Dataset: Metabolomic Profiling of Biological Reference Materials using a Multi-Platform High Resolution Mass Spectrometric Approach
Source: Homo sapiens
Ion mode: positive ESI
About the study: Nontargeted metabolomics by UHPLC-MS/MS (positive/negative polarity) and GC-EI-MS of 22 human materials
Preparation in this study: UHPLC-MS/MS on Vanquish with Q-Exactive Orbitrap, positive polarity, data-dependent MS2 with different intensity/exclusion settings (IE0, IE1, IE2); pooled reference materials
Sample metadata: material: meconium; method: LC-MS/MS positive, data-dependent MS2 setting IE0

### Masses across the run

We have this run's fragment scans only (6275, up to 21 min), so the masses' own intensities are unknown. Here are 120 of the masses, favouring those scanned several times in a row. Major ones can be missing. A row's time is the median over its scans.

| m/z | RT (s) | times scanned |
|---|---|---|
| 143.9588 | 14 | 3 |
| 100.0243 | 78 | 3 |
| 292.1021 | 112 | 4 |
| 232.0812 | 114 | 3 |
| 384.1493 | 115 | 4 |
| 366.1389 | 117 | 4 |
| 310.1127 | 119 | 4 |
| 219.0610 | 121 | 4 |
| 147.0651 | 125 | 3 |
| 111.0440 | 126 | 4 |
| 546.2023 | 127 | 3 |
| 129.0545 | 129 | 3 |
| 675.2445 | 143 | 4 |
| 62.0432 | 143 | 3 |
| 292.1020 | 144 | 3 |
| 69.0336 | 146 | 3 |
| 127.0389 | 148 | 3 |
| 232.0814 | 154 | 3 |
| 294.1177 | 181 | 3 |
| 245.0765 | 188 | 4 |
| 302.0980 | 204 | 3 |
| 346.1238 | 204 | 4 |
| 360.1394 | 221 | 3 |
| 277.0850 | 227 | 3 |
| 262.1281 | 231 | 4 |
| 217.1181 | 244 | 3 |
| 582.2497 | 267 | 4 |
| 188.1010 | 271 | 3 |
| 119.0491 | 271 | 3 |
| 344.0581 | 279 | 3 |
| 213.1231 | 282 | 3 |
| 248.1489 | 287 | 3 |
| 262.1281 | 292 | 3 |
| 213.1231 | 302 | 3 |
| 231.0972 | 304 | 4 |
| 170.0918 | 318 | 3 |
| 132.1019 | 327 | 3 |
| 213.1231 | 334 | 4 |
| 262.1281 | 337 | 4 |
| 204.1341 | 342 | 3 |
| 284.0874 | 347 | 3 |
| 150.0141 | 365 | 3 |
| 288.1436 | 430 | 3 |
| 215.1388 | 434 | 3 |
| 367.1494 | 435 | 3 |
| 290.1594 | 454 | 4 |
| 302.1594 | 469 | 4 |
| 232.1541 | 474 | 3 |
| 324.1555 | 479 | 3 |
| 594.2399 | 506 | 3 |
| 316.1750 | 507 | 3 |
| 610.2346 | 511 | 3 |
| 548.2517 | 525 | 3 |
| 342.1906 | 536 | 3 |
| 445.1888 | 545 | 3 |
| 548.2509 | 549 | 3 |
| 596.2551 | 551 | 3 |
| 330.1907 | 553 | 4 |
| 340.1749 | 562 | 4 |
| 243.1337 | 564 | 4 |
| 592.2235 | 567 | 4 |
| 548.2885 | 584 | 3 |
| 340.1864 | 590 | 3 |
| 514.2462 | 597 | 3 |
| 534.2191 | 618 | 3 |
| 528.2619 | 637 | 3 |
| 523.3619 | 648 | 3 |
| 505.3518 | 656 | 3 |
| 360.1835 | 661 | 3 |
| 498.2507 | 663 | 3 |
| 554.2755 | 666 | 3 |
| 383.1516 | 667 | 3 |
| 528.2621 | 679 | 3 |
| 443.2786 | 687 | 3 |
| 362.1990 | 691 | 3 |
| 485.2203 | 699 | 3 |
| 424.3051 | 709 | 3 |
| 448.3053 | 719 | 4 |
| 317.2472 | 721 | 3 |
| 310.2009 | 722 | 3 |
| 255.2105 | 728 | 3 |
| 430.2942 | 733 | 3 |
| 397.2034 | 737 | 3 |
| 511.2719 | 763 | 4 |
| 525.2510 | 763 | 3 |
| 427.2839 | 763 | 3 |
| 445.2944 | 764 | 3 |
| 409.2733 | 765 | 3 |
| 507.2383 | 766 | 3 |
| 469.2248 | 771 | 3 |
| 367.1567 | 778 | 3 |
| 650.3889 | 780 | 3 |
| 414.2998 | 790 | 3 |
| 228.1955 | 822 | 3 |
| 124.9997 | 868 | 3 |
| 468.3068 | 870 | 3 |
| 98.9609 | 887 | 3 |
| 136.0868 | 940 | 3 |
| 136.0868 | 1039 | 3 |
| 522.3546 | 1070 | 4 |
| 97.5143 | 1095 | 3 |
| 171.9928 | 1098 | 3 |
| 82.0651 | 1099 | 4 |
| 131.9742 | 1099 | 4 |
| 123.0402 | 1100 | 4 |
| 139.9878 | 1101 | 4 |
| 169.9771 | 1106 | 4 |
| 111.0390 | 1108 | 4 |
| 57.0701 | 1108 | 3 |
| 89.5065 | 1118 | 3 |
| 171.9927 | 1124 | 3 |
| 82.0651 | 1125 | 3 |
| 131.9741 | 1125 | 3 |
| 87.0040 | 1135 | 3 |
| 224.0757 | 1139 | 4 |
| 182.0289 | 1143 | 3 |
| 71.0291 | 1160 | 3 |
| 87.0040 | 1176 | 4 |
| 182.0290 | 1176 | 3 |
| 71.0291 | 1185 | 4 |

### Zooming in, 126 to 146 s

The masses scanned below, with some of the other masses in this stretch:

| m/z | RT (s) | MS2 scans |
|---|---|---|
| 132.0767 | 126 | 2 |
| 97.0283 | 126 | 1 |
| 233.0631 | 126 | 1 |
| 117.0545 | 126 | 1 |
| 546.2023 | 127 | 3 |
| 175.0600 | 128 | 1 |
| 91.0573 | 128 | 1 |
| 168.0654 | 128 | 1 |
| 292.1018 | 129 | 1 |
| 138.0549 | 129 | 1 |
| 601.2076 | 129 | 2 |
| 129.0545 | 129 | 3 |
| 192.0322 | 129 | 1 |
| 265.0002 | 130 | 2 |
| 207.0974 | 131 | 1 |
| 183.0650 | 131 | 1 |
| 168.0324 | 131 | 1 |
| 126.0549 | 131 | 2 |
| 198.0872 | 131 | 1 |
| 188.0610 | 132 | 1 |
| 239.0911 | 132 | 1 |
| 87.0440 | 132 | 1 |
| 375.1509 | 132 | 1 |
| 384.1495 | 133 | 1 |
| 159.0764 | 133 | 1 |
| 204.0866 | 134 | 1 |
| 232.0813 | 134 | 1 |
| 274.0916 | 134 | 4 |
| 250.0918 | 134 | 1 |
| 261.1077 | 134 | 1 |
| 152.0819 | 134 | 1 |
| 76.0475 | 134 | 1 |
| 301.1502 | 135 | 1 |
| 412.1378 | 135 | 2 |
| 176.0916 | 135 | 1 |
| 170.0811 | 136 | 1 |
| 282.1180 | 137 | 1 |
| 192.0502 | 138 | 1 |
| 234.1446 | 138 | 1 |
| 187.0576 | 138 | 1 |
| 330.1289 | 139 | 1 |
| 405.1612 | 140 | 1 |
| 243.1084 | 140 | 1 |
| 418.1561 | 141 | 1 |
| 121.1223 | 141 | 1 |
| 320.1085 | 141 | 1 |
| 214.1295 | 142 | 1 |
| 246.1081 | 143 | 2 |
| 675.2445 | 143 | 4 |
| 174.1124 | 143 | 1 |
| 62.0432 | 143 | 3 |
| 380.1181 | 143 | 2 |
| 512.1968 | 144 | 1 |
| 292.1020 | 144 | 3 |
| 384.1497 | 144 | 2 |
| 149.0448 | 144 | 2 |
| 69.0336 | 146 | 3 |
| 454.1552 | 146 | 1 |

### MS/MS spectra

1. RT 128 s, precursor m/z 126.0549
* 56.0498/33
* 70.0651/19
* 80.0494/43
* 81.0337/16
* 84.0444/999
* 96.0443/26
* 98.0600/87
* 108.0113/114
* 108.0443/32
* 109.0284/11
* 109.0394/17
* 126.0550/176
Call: Fragment formulas: 98.0600 C5H8NO+, 84.0444 C4H6NO+, 80.0494 C5H6N+. Composition C6H8NO2+; not identified further. May be an in-source fragment. (p = 1.00)

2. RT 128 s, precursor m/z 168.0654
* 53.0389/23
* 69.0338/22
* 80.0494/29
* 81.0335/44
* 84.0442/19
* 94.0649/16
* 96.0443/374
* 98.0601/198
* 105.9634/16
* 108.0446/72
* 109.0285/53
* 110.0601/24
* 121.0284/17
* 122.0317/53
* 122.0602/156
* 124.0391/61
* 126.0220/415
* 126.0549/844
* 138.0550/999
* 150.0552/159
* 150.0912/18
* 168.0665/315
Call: Peaks explained: 150.0552 C8H8NO2+, 138.0550 C7H8NO2+, 126.0549 C6H8NO2+, 122.0602 C7H8NO+, 98.0601 C5H8NO+, 96.0443 C5H6NO+. Composition C8H10NO3+; not identified further. May be an in-source fragment. (p = 1.00)

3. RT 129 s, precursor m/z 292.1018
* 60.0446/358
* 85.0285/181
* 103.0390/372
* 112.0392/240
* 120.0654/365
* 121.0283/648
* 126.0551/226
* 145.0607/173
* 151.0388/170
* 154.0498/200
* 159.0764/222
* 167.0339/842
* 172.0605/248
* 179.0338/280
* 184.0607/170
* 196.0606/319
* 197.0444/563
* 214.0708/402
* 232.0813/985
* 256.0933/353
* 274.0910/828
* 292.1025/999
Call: Fragment formulas: 232.0813 C9H14NO6+, 167.0339 C8H7O4+. Composition C11H18NO8+; not identified further. (p = 1.00)

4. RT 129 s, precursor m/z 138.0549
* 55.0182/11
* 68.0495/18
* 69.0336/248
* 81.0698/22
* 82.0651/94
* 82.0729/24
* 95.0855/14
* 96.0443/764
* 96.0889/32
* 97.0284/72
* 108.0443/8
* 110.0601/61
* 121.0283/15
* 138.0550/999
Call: Fragments: 97.0284 C5H5O2+, 96.0443 C5H6NO+, 82.0651 C5H8N+, 69.0336 C4H5O+. Composition C7H8NO2+; not identified further. (p = 1.00)

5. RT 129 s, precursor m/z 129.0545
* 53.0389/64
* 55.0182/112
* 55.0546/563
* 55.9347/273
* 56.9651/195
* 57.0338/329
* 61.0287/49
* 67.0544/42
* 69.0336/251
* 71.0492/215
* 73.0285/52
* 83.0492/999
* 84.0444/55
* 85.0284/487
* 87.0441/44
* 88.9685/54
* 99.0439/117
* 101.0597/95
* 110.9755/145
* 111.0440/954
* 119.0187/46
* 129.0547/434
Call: Peaks explained: 111.0440 C6H7O2+, 85.0284 C4H5O2+, 83.0492 C5H7O+, 69.0336 C4H5O+, 57.0338 C3H5O+, 55.0546 C4H7+. Composition C6H9O3+; not identified further. May be an in-source fragment. (p = 1.00)

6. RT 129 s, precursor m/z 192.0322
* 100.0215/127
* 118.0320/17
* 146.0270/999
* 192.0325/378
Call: Peaks explained: 146.0270 C5H8NO2S+, 100.0215 C4H6NS+. Composition C6H10NO4S+; not identified further. (p = 0.99). Likely class: Carboxylic acids and derivatives.
Structure candidates for C6H9NO4S [M+H]+, most likely first:
  2-methyl-1,3-thiazolidine-2,4-dicarboxylic acid, CC1(C(=O)O)NC(C(=O)O)CS1 (0.13)
  something else (0.87)

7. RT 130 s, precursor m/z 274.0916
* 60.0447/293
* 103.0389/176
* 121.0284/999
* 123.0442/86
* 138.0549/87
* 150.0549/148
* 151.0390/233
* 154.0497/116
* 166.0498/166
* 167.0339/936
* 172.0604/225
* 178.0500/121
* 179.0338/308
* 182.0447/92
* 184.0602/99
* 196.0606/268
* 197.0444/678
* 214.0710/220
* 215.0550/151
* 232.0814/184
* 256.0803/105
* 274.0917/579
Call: Peaks explained: 197.0444 C9H9O5+, 167.0339 C8H7O4+, 121.0284 C7H5O2+. Composition C11H16NO7+; not identified further. (p = 1.00) Likely class: Organooxygen compounds.

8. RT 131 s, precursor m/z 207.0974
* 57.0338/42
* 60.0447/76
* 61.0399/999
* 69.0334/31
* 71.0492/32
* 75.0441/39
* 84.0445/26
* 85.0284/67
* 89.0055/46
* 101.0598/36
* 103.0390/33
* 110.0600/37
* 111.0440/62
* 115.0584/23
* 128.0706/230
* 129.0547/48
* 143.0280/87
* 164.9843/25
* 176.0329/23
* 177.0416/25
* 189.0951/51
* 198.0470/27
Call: Neutral losses: C6H10O4 to 61.0399. Assigned ions: 128.0706 C6H10NO2+, 111.0440 C6H7O2+, 85.0284 C4H5O2+, 60.0447 C2H6NO+. [M+H]+ of C7H14N2O5; best candidate, uncertain: [(3R,4R,5R,6S)-3,4,5-trihydroxy-6-methyloxan-2-yl]urea, CC1OC(NC(N)=O)C(O)C(O)C1O. (p = 0.67).
Structure candidates for C7H14N2O5 [M+H]+, most likely first:
  [(3R,4R,5R,6S)-3,4,5-trihydroxy-6-methyloxan-2-yl]urea, CC1OC(NC(N)=O)C(O)C(O)C1O (0.67)
  [3,4-dihydroxy-5-(methoxymethyl)oxolan-2-yl]urea, COCC1OC(NC(N)=O)C(O)C1O (0.03)
  something else (0.30)

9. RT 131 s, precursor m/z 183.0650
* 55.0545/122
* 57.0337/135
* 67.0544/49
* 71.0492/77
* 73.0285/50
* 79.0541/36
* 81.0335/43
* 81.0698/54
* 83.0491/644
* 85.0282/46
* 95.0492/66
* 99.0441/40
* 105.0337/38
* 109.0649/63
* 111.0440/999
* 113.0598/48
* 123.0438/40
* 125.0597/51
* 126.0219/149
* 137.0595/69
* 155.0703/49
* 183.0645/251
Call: Assigned ions: 137.0595 C8H9O2+, 111.0440 C6H7O2+, 83.0491 C5H7O+, 71.0492 C4H7O+, 57.0337 C3H5O+, 55.0545 C4H7+. Composition C9H11O4+; not identified further. (p = 1.00)

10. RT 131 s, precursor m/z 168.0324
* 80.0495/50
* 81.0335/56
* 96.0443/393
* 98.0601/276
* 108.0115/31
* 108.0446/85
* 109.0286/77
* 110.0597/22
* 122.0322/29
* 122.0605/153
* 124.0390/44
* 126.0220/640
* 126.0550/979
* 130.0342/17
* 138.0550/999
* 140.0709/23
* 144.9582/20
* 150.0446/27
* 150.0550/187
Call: Neutral losses: C2H2O to 126.0220. Best ion formula, uncertain: C4H10NO4S+. Much of the strong signal is not assigned to this ion.

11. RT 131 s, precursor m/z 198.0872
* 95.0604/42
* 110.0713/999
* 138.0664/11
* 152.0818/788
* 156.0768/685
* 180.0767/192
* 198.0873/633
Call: Neutral formula C8H11N3O3 ([M+H]+); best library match N-Acetylhistidine, SMILES CC(=O)NC(Cc1cnc[nH]1)C(=O)O.

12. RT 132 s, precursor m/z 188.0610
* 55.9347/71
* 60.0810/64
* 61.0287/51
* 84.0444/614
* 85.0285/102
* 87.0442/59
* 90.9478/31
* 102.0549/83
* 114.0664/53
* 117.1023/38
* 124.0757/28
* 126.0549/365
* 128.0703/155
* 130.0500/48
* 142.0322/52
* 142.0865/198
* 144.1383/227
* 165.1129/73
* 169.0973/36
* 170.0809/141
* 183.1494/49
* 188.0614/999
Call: Small ions: 142.0865 C7H12NO2+, 128.0703 C6H10NO2+, 126.0549 C6H8NO2+, 114.0664 C4H8N3O+. No confident formula. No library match.

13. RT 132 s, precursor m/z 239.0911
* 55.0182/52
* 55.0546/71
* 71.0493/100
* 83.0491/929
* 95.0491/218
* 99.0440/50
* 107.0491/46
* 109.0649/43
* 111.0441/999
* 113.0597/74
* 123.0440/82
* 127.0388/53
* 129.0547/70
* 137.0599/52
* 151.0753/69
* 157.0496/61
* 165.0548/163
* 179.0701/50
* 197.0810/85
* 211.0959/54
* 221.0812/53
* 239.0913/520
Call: Assigned product ions: 111.0441 C6H7O2+, 83.0491 C5H7O+. Composition C12H15O5+; not identified further. (p = 0.96)

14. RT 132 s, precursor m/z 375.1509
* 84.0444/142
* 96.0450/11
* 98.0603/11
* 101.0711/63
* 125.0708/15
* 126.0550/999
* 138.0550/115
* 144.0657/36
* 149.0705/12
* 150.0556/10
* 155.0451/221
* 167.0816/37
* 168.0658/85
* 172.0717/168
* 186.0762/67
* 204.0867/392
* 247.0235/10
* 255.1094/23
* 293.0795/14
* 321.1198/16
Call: Neutral losses: C8H13NO5 to 172.0717. Best ion formula, uncertain: C14H23N4O8+. (p = 0.55)

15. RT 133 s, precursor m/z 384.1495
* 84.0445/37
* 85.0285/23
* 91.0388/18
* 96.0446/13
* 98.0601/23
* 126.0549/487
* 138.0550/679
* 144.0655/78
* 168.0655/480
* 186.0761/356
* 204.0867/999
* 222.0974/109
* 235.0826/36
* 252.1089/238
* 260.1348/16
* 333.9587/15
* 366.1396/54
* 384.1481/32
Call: Assigned ions: 204.0867 C8H14NO5+, 168.0655 C8H10NO3+, 138.0550 C7H8NO2+, 126.0549 C6H8NO2+. [M+H]+ of C14H25NO11: Gal.beta.1-4GlcNAc, CC(=O)NC1C(O)OC(CO)C(OC2OC(CO)C(O)C(O)C2O)C1O, or an isomer much like it. (p = 1.00).
Structure candidates for C14H25NO11 [M+H]+, most likely first:
  Gal.beta.1-4GlcNAc, CC(=O)NC1C(O)OC(CO)C(OC2OC(CO)C(O)C(O)C2O)C1O (0.27)
  Glycan Lacto-N-biose, CC(=O)NC1C(O)OC(CO)C(O)C1OC1OC(CO)C(O)C(O)C1O (0.14)
  beta-Galp-(1->6)-GlcNAcp, CC(=O)NC1C(O)OC(COC2OC(CO)C(O)C(O)C2O)C(O)C1O (0.07)
  beta-GalpNAc-(1->2)-Galp, CC(=O)NC1C(OC2C(O)OC(CO)C(O)C2O)OC(CO)C(O)C1O (0.03)
  something else (0.49)

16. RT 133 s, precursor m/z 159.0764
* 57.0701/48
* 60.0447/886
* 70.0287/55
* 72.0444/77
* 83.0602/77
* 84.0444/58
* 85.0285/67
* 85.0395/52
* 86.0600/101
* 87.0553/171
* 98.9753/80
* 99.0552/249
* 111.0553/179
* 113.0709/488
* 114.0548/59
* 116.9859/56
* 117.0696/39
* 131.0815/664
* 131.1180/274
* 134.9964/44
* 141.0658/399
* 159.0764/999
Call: Assigned product ions: 131.0815 C5H11N2O2+, 113.0709 C5H9N2O+, 60.0447 C2H6NO+. Composition C6H11N2O3+; not identified further. (p = 0.98)

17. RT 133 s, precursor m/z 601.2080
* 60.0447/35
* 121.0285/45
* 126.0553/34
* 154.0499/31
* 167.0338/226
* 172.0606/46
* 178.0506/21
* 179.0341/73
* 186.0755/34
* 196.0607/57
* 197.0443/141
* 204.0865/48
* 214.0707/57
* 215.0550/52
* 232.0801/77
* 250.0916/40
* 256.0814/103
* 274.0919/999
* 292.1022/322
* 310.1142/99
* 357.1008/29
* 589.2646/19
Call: Tentatively alpha-Neu5Ac-(2->8)-Neu5Ac, CC(=O)NC1C(O)CC(OC(CO)C(O)C2OC(O)(C(=O)O)CC(O)C2NC(C)=O)(C(=O)O)OC1C(O)C(O)CO or a related isomer (C22H36N2O17, [M+H]+). (p = 0.52). Likely class: Organooxygen compounds.
Structure candidates for C22H36N2O17 [M+H]+, most likely first:
  alpha-Neu5Ac-(2->8)-Neu5Ac, CC(=O)NC1C(O)CC(OC(CO)C(O)C2OC(O)(C(=O)O)CC(O)C2NC(C)=O)(C(=O)O)OC1C(O)C(O)CO (0.35)
  alpha-NeuNAc-(2->9)-NeuNAc, CC(=O)NC1C(O)CC(O)(C(=O)O)OC1C(O)C(O)COC1(C(=O)O)CC(O)C(NC(C)=O)C(C(O)C(O)CO)O1 (0.10)
  something else (0.55)

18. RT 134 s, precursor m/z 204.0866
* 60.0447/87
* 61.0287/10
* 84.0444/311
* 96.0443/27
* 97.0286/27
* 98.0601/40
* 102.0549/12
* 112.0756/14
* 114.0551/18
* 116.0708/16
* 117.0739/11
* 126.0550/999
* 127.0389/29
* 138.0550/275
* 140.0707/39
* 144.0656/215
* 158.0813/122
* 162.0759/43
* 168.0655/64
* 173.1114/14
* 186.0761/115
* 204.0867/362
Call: Fragments: 138.0550 C7H8NO2+, 126.0550 C6H8NO2+, 84.0444 C4H6NO+. Composition C8H14NO5+; not identified further. (p = 1.00)

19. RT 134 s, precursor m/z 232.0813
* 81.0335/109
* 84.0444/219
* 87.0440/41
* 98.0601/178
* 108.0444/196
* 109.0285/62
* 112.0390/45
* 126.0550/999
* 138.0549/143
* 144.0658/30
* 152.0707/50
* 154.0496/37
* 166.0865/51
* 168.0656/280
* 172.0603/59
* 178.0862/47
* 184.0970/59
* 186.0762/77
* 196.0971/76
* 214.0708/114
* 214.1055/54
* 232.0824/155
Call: Composition C9H14NO6+; not identified further. (p = 1.00)

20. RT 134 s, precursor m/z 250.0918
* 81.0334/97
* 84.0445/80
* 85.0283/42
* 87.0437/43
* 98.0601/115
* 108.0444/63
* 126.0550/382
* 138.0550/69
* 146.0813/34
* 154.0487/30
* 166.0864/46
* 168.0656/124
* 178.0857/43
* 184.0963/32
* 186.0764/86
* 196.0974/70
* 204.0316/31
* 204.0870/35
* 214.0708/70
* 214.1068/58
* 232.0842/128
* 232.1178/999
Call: Fragments: 168.0656 C8H10NO3+, 126.0550 C6H8NO2+, 98.0601 C5H8NO+. Likely formula C9H15NO7 ([M+H]+, ion C9H16NO7+).

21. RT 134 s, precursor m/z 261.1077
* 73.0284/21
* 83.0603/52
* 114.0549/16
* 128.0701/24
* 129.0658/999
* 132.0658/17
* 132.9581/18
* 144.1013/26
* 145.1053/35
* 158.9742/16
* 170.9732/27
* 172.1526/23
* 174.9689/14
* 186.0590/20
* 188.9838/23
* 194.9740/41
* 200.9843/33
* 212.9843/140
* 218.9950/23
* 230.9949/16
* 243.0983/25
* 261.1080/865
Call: Neutral losses: C5H8O4 to 129.0658. Peaks explained: 129.0658 C5H9N2O2+, 83.0603 C4H7N2+. Best ion formula, uncertain: C10H17N2O6+. (p = 0.79).
Structure candidates for C10H16N2O6 [M+H]+, most likely first:
  O=C1NC(CO)C=CN1C1OC(CO)C(O)C1O (0.07)
  O=C1NCC(O)C=CN1C1OC(CO)C(O)C1O (0.06)
  something else (0.87)

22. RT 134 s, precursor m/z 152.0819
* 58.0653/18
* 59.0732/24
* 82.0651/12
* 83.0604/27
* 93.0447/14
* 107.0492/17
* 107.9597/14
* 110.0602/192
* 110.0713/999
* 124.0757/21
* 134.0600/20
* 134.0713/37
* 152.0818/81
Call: Fragments: 110.0713 C5H8N3+, 110.0602 C6H8NO+. Composition C7H10N3O+; not identified further. May be an in-source fragment. (p = 1.00)

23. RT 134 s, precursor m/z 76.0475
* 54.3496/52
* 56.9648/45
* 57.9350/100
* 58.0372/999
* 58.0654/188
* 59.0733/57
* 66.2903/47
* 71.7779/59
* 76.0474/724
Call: Neutral losses: H2O to 58.0372. Composition C3H7O2+; not identified further. The selected precursor is its M+1 isotope peak.

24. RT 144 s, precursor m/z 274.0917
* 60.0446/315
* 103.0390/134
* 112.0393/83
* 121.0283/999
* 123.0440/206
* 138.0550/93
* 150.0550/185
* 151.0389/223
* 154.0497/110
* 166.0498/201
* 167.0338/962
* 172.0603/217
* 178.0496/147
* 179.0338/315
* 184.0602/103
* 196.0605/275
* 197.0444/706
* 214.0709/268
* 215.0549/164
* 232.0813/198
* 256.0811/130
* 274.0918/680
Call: Fragments: 167.0338 C8H7O4+, 121.0283 C7H5O2+. Composition C11H16NO7+; not identified further. (p = 1.00) Likely class: Organooxygen compounds.

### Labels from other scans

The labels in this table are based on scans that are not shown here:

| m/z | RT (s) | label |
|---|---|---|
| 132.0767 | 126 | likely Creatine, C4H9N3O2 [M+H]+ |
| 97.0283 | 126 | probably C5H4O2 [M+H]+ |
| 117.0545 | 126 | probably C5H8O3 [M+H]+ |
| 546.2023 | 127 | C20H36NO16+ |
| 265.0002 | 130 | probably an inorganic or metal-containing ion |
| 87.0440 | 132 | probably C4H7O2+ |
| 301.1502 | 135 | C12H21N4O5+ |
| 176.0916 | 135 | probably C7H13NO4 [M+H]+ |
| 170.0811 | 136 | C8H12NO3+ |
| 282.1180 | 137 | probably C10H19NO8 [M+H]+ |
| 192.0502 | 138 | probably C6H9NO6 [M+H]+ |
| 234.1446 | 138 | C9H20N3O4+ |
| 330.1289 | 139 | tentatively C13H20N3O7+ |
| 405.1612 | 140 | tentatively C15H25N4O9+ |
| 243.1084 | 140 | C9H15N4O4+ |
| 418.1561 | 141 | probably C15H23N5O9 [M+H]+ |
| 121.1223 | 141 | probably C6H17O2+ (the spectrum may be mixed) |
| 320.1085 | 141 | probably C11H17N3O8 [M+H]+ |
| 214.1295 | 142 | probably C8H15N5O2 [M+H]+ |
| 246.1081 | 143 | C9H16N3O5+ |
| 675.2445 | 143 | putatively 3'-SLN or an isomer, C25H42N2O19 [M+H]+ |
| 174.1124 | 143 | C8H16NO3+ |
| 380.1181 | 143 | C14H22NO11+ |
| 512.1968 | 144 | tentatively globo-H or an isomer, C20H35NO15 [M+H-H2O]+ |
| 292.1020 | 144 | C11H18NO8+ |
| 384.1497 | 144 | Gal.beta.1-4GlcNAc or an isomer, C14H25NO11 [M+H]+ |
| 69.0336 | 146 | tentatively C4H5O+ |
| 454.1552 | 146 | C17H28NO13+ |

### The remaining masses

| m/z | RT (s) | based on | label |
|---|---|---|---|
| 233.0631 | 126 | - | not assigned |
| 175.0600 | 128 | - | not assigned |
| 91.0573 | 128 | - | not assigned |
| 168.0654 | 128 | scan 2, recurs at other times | C8H10NO3+ (perhaps background, or a peak's tail) |
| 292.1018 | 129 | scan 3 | C11H18NO8+ |
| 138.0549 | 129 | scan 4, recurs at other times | C7H8NO2+ (perhaps background, or a peak's tail) |
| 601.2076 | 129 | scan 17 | tentatively alpha-Neu5Ac-(2->8)-Neu5Ac or an isomer, C22H36N2O17 [M+H]+ |
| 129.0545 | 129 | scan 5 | C6H9O3+ |
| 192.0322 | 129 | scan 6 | C6H10NO4S+ |
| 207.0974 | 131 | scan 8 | tentatively [(3R,4R,5R,6S)-3,4,5-trihydroxy-6-methyloxan-2-yl]urea, C7H14N2O5 [M+H]+ |
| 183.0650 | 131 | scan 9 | C9H11O4+ |
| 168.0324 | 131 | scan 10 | tentatively C4H10NO4S+ (the spectrum may be mixed) |
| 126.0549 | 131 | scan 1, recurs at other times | C6H8NO2+ (perhaps background, or a peak's tail) |
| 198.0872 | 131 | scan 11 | putatively N-Acetylhistidine, C8H11N3O3 [M+H]+ |
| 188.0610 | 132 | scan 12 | not assigned |
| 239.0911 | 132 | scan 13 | C12H15O5+ |
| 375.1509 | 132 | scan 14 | tentatively C14H23N4O8+ |
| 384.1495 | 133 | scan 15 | Gal.beta.1-4GlcNAc or an isomer, C14H25NO11 [M+H]+ |
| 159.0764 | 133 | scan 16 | C6H11N2O3+ |
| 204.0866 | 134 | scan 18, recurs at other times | C8H14NO5+ (perhaps background, or a peak's tail) |
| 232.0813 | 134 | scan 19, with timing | probably [M+H-H2O]+ of the molecule that gives 250.0918 (C9H15NO7) |
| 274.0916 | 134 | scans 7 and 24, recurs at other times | C11H16NO7+ (perhaps background, or a peak's tail) |
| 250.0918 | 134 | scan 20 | probably C9H15NO7 [M+H]+ |
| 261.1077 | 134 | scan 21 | tentatively C10H17N2O6+ |
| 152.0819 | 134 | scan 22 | C7H10N3O+ |
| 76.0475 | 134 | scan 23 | perhaps an isotope peak of C3H7O2+ |
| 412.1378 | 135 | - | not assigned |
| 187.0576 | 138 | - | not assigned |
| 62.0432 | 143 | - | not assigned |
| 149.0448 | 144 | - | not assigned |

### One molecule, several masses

- At 134 s, 2 masses probably come from one molecule, C9H15NO7: 250.0918 [M+H]+ and 232.0813 [M+H-H2O]+.